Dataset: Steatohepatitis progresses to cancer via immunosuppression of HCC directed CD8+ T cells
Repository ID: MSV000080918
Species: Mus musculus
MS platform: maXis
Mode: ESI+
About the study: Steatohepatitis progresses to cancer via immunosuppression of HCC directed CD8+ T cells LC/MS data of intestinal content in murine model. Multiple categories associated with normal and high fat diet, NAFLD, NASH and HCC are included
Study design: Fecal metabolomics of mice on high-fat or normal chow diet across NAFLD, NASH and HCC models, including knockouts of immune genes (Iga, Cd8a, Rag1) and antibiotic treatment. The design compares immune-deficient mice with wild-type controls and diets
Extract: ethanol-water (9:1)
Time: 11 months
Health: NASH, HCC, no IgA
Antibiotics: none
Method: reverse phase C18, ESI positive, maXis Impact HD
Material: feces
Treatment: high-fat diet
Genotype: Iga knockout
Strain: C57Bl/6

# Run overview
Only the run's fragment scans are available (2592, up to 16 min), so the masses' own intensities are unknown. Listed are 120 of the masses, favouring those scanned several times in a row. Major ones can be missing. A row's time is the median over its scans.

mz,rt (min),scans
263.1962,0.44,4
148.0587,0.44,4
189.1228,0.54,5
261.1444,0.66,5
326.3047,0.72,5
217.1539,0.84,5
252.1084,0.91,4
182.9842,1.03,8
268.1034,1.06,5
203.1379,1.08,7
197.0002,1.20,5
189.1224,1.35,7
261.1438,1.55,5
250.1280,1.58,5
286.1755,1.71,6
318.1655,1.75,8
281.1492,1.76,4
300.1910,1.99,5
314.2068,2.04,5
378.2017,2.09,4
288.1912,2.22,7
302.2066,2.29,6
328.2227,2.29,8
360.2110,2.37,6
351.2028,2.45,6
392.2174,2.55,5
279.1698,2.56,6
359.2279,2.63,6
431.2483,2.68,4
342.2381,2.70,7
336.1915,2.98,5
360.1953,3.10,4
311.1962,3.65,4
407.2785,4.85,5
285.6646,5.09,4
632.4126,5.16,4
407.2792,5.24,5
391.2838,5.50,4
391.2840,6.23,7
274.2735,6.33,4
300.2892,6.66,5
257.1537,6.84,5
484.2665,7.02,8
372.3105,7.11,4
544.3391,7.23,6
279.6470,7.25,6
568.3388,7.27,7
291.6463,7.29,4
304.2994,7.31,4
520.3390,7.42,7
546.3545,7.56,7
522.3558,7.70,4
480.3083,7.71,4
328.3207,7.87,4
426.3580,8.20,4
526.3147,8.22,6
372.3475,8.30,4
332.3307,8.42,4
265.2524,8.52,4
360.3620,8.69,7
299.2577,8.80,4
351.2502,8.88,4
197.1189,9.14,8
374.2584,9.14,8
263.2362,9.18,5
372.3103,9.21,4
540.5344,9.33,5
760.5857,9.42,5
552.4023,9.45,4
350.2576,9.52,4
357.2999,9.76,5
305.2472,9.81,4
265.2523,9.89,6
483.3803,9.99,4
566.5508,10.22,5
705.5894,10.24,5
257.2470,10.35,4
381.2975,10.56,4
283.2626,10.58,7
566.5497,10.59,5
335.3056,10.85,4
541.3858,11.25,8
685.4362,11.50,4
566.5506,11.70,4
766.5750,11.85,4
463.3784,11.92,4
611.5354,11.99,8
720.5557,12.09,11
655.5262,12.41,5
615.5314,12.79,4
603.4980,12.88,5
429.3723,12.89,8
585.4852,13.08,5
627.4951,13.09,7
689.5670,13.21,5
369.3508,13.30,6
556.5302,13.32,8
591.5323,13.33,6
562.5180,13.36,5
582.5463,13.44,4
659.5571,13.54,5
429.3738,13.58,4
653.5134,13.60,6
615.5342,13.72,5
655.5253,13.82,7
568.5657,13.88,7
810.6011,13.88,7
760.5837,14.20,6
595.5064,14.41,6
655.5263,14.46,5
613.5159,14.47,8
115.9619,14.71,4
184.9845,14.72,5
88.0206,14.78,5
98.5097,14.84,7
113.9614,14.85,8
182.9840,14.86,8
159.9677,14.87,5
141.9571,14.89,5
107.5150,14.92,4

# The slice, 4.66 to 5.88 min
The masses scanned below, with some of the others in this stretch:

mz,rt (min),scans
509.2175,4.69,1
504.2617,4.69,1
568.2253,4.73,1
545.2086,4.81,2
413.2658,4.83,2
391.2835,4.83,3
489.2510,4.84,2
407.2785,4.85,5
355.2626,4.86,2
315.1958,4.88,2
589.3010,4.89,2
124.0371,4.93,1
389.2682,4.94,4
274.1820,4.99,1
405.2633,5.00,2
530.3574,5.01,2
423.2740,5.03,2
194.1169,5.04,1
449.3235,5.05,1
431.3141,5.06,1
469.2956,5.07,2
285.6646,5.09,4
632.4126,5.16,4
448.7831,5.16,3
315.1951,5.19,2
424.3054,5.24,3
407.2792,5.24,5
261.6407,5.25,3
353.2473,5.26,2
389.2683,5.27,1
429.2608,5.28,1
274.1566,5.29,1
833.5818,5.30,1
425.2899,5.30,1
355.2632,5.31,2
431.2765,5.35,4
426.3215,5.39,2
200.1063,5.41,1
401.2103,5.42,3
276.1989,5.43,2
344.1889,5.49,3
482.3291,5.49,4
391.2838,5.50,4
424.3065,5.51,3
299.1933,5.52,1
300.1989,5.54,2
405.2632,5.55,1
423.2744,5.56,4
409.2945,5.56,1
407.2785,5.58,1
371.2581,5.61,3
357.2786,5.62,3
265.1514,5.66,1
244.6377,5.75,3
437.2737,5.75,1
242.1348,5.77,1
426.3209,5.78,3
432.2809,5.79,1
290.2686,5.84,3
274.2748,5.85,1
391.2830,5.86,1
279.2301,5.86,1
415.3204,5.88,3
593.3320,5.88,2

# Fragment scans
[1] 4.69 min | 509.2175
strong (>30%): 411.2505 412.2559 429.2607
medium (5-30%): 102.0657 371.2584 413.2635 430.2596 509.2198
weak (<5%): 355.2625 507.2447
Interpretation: Ion C24H38NaO8S+, likely [M+Na]+ of C24H38O8S; structure open. This scan alone may not settle the call. (p = 0.72).
Assigned peaks:
411.2505: C24H36NaO4+ (H2O4S lost)
413.2635: C24H38NaO4+ (O4S lost)
429.2607: C24H38NaO5+ (SO3 lost)
509.2198: C24H38NaO8S+ precursor

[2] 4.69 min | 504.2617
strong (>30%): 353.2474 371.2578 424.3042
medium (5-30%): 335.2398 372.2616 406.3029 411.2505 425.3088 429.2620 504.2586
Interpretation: Comes out with scan 1, and together they fit one molecule, C24H38O8S, as [M+Na]+ there and [M+NH4]+ here. The ion is then C24H42NO8S+.
Assigned peaks:
353.2474: C21H37O2S+
371.2578: C21H39O3S+
424.3042: C24H42NO5+ (SO3 lost)
429.2620: C23H41O5S+ (CHNO3 lost)
504.2586: C24H42NO8S+ precursor

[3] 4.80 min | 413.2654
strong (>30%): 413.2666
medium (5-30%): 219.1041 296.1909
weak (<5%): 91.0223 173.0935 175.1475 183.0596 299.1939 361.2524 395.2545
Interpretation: Tentative composition C24H38NaO4+.

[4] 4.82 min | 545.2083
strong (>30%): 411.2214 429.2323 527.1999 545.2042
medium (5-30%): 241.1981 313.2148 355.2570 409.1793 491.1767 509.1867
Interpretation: Losses from the precursor: 2 H2O to 509.1867, 3 H2O to 491.1767. No formula scored well. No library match.

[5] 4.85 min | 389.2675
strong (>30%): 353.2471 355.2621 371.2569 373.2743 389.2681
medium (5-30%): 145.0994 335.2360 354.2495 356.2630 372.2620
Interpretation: Composition C24H37O4+; not identified further.

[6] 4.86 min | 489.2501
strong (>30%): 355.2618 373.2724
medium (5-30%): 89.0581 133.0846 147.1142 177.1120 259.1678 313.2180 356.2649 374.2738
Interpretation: Ion C24H41O8S+, likely [M+H]+ of C24H40O8S; structure open. Some main peaks are unassigned, so the spectrum may be mixed.

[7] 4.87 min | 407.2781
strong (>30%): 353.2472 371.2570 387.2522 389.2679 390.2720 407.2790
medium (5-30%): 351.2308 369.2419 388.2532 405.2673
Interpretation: Composition C24H39O5+; not identified further. (p = 1.00). Class: Steroids and steroid derivatives.
Assigned peaks:
353.2472: C24H33O2+ (3 H2O lost)
371.2570: C24H35O3+ (2 H2O lost)
389.2679: C24H37O4+ (H2O lost)
407.2790: C24H39O5+ precursor

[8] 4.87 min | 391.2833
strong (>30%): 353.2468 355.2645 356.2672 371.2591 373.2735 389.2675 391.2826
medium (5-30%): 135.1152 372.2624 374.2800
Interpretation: Composition C24H39O4+; not identified further.

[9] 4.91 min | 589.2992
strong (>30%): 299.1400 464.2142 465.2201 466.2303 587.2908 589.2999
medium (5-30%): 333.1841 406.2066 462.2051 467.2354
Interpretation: Ion C33H41N4O6+, likely [M+H]+ of C33H40N4O6; structure open. (p = 0.89). Class: Tetrapyrroles and derivatives. This scan alone may not settle the call.
Assigned peaks:
333.1841: C23H25O2+
406.2066: C21H30N2O6+•
462.2051: C31H28NO3+
464.2142: C26H30N3O5+
466.2303: C26H32N3O5+
589.2999: C33H41N4O6+ precursor

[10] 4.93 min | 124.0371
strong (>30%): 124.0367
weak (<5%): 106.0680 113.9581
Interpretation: Tentative composition C4H7NNaO2+. This scan alone may not settle the call.

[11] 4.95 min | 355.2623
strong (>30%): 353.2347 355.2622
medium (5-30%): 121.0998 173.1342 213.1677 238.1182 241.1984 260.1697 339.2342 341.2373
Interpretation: Tentative composition C24H35O2+.

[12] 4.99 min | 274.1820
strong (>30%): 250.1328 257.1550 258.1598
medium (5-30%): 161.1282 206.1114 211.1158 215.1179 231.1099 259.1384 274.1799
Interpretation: Losses from the precursor: NH3 to 257.1550. No formula scored well. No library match.

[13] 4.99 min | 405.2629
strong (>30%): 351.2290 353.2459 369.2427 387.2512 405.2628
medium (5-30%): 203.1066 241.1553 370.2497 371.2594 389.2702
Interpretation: Ion C24H37O5+, likely [M+H]+ of C24H36O5; structure open.

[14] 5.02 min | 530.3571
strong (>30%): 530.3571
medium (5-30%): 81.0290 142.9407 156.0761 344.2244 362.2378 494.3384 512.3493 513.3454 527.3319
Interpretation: Tentatively His-CDCA, CC(CCC(=O)NC(Cc1cnc[nH]1)C(=O)O)C1CCC2C3C(O)CC4CC(O)CCC4(C)C3CCC12C or a related isomer (C30H47N3O5, [M+H]+).

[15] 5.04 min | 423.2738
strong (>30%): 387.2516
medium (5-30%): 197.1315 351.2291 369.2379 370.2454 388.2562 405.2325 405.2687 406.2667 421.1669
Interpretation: Ion C24H39O6+, likely [M+H]+ of C24H38O6; structure open. (p = 0.82). Class: Steroids and steroid derivatives.
Assigned peaks:
197.1315: C15H17+
351.2291: C24H31O2+
387.2516: C24H35O4+ (2 H2O lost)
Chance of each structure for C24H38O6 [M+H]+:
CC(CCC(=O)O)C1CCC2C3C(O)CC4CC(O)CCC4(C)C3C(=O)C(O)C12C 0.07
CC(CCC(=O)O)C1CCC2C3C(=O)C(O)C4CC(O)CCC4(C)C3CC(O)C12C 0.06
none of these 0.87

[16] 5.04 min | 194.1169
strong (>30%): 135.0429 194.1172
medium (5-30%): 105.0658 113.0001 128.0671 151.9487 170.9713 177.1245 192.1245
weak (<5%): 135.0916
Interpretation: Composition C11H16NO2+; not identified further.

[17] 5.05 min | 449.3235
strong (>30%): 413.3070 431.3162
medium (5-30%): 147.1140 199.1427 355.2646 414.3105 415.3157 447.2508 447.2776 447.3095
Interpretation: Composition C27H45O5+; not identified further. This scan alone may not settle the call.

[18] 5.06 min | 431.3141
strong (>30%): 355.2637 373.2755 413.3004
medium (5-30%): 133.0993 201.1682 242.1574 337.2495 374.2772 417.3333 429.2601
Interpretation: Tentative composition C27H43O4+.

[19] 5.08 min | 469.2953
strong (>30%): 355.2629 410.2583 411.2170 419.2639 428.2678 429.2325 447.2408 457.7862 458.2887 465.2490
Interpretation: No formula scored well. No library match.

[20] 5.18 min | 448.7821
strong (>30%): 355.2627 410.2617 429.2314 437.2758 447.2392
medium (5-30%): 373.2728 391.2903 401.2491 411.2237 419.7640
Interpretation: No formula scored well. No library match.

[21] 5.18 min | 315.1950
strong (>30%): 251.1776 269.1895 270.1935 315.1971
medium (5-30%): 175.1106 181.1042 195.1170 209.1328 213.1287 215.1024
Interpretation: Losses from the precursor: CH2O2 to 269.1895, CH2O2 + H2O to 251.1776. No formula scored well. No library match.

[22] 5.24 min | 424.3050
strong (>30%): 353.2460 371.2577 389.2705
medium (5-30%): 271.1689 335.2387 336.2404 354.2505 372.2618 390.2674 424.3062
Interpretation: Tentatively 7-Ketodeoxycholic acid, CC(CCC(=O)O)C1CCC2C3C(=O)CC4CC(O)CCC4(C)C3CC(O)C12C (C24H38O5, [M+NH4]+). (p = 0.65). Class: Steroids and steroid derivatives.
Assigned peaks:
353.2460: C24H33O2+
371.2577: C24H35O3+ (2 H2O + NH3 lost)
424.3062: C24H42NO5+ precursor
Chance of each structure for C24H38O5 [M+NH4]+:
7-Ketodeoxycholic acid, CC(CCC(=O)O)C1CCC2C3C(=O)CC4CC(O)CCC4(C)C3CC(O)C12C 0.65
none of these 0.35

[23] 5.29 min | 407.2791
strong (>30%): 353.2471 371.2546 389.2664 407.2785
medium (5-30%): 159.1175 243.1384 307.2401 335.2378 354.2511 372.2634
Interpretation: Comes out with scan 22, and the two masses fit one molecule, C24H38O5, as [M+NH4]+ there and [M+H]+ here. Going by this scan only: Level 3: C24H38O5 | [M+H]+ | 3-alpha-7-beta-12-keto or isomer | CC(CCC(=O)O)C1CCC2C3C(O)CC4CC(O)CCC4(C)C3CC(=O)C12C. Compound class: Steroids and steroid derivatives.
Assigned peaks:
307.2401: C23H31+
353.2471: C24H33O2+ (3 H2O lost)
389.2664: C24H37O4+ (H2O lost)
407.2785: C24H39O5+ precursor

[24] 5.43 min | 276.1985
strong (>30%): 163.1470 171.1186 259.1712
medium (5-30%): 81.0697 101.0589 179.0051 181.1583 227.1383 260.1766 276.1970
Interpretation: Tentative composition C14H30NO2S+. (p = 0.79).
Assigned peaks:
81.0697: C6H9+
101.0589: C5H9O2+
163.1470: C12H19+
171.1186: C10H19S+
181.1583: C12H21O+
259.1712: C14H27O2S+ (NH3 lost)
276.1970: C14H30NO2S+ precursor

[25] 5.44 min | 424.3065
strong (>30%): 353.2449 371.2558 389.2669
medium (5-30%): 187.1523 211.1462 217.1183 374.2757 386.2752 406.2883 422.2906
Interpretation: Tentatively 3-alpha-7-beta-12-keto, CC(CCC(=O)O)C1CCC2C3C(O)CC4CC(O)CCC4(C)C3CC(=O)C12C or a related isomer (C24H38O5, [M+NH4]+).

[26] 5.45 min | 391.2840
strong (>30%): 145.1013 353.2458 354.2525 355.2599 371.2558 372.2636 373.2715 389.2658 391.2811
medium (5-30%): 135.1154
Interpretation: Composition C24H39O4+; not identified further.

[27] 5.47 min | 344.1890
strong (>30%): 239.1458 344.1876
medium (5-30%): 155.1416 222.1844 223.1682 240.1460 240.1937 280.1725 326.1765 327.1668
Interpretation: Ion C17H30NO4S+, likely [M+H]+ of C17H29NO4S; structure open. (p = 0.78).
Assigned peaks:
155.1416: C10H19O+
222.1844: C14H24NO+
223.1682: C14H23O2+
239.1458: C14H23OS+
240.1937: C14H26NO2+
280.1725: C16H26NOS+ (CH2O2 + H2O lost)
326.1765: C17H28NO3S+ (H2O lost)
344.1876: C17H30NO4S+ precursor

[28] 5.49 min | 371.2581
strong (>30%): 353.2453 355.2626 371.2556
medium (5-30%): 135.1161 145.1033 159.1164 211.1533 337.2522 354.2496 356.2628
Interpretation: Composition C24H35O3+; not identified further.

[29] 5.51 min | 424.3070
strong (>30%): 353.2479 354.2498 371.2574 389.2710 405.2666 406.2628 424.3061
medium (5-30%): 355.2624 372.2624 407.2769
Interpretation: Composition C24H42NO5+; not identified further. This scan alone may not settle the call.

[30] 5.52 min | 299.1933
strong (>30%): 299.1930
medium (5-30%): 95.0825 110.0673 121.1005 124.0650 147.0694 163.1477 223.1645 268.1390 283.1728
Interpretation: No formula scored well. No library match.

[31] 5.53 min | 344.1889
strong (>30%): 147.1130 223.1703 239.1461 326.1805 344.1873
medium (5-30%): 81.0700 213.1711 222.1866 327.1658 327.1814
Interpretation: Tentative composition C17H30NO4S+. This scan alone may not settle the call.

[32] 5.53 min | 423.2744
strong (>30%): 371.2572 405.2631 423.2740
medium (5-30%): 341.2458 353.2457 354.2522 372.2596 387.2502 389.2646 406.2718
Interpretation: Tentative composition C24H39O6+.

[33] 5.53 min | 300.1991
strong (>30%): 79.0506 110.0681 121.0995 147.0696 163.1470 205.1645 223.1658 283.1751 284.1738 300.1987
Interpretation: Tentative composition C16H30NO2S+. This scan alone may not settle the call.

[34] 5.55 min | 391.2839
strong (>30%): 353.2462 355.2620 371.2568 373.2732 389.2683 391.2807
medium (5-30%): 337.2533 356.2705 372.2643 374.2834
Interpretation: Composition C24H39O4+; not identified further.

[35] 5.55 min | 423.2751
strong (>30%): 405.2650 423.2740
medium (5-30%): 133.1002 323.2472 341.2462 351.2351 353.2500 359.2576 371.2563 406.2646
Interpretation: Tentative composition C24H39O6+.

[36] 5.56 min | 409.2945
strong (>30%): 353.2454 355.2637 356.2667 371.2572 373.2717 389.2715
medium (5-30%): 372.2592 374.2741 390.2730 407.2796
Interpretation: Composition C24H41O5+; not identified further. This scan alone may not settle the call.

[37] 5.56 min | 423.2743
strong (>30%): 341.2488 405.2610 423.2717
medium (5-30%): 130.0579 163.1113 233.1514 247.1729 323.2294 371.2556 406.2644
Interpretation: Composition C24H39O6+; not identified further.

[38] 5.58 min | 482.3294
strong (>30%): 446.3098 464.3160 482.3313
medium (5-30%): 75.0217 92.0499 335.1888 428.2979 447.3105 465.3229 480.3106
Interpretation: Losses from the precursor: H2O to 464.3160, 3 H2O to 428.2979. By mass alone: 92.0499 C6H6N+. No formula scored well. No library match.

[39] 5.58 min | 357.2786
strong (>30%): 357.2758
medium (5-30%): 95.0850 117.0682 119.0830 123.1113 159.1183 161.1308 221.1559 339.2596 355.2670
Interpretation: Tentative composition C24H37O2+.

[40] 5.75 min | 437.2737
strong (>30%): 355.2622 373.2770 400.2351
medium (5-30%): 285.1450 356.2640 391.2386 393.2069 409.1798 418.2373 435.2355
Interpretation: No formula scored well. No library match.

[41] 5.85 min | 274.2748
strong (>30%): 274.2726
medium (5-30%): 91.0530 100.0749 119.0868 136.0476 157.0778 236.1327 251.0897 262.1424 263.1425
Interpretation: Tentative composition C16H36NO2+. This scan alone may not settle the call.

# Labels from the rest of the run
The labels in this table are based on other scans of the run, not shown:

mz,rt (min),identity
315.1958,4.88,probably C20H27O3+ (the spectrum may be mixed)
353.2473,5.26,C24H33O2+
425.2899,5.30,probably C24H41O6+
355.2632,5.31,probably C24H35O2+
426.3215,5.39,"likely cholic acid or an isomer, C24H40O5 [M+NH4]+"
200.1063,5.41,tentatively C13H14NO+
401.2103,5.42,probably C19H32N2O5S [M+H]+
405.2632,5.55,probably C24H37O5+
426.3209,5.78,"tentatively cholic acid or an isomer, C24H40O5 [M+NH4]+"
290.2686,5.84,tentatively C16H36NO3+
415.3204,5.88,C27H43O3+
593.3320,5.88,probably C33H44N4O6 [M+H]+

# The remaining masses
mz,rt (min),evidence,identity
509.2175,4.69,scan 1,probably C24H38O8S [M+Na]+
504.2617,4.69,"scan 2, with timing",probably [M+NH4]+ of the molecule that gives 509.2175 (C24H38O8S)
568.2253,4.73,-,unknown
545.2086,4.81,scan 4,unknown
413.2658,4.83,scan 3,tentatively C24H38NaO4+
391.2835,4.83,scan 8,probably C24H39O4+
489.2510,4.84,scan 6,probably C24H40O8S [M+H]+ (the spectrum may be mixed)
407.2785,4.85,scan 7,C24H39O5+
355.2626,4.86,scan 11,tentatively C24H35O2+
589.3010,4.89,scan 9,probably C33H40N4O6 [M+H]+
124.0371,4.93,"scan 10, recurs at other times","tentatively C4H7NNaO2+ (perhaps background, or a peak's tail)"
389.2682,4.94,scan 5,probably C24H37O4+
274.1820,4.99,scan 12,unknown
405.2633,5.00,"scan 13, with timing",probably [M+H-H2O]+ of the molecule that gives 423.2740 (C24H38O6)
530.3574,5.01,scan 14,"tentatively His-CDCA or an isomer, C30H47N3O5 [M+H]+"
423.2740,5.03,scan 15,probably C24H38O6 [M+H]+
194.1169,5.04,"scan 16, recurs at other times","probably C11H16NO2+ (perhaps background, or a peak's tail)"
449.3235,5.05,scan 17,probably C27H45O5+
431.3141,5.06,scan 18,tentatively C27H43O4+
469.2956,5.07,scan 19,unknown
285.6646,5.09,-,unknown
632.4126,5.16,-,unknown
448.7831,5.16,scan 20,unknown
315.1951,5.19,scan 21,unknown
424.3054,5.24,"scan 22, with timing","tentatively 7-Ketodeoxycholic acid, C24H38O5 [M+NH4]+, though it may just be [M+NH4]+ of the molecule that gives 407.2792 (tentatively 3-alpha-7-beta-12-keto or an isomer)"
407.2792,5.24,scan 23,"tentatively 3-alpha-7-beta-12-keto or an isomer, C24H38O5 [M+H]+"
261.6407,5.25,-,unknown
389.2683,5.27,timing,probably [M+H-H2O]+ of the molecule that gives 407.2792 (tentatively 3-alpha-7-beta-12-keto or an isomer)
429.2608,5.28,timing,probably [M+Na]+ of the molecule that gives 407.2792 (tentatively 3-alpha-7-beta-12-keto or an isomer)
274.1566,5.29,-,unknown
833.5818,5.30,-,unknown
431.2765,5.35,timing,probably [M+Na]+ of the molecule that gives 426.3215 (likely cholic acid or an isomer)
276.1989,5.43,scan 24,tentatively C14H30NO2S+
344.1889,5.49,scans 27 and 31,probably C17H29NO4S [M+H]+
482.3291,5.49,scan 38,unknown
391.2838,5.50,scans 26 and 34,probably C24H39O4+
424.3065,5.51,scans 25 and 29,"tentatively 3-alpha-7-beta-12-keto or an isomer, C24H38O5 [M+NH4]+"
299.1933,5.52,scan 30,unknown
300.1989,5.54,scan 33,tentatively C16H30NO2S+
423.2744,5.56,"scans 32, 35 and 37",tentatively C24H39O6+
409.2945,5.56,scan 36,probably C24H41O5+
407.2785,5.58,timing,probably [M+H]+ of the molecule that gives 424.3065 (tentatively 3-alpha-7-beta-12-keto or an isomer)
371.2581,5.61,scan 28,probably C24H35O3+
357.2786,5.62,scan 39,tentatively C24H37O2+
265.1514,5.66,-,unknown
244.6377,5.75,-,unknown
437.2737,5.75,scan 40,unknown
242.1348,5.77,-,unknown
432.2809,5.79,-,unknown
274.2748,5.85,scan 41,tentatively C16H36NO2+
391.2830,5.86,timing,probably [M+H-H2O]+ of the molecule that gives 426.3209 (tentatively cholic acid or an isomer)
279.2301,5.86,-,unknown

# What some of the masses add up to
- At 4.69 min, 2 masses probably come from one molecule, C24H38O8S: 509.2175 [M+Na]+ and 504.2617 [M+NH4]+.
- At 5.03 min, 2 masses probably come from one molecule, C24H38O6: 423.2740 [M+H]+ and 405.2633 [M+H-H2O]+.
- At 5.24 min, 3 masses probably come from one molecule, tentatively 3-alpha-7-beta-12-keto or an isomer (C24H38O5): 407.2792 [M+H]+, 429.2608 [M+Na]+ and 389.2683 [M+H-H2O]+.
- At 5.39 min, 2 masses probably come from one molecule, likely cholic acid or an isomer (C24H40O5): 426.3215 [M+NH4]+ and 431.2765 [M+Na]+.
- At 5.51 min, 2 masses probably come from one molecule, tentatively 3-alpha-7-beta-12-keto or an isomer (C24H38O5): 424.3065 [M+NH4]+ and 407.2785 [M+H]+.
- At 5.78 min, 2 masses probably come from one molecule, tentatively cholic acid or an isomer (C24H40O5): 426.3209 [M+NH4]+ and 391.2830 [M+H-H2O]+.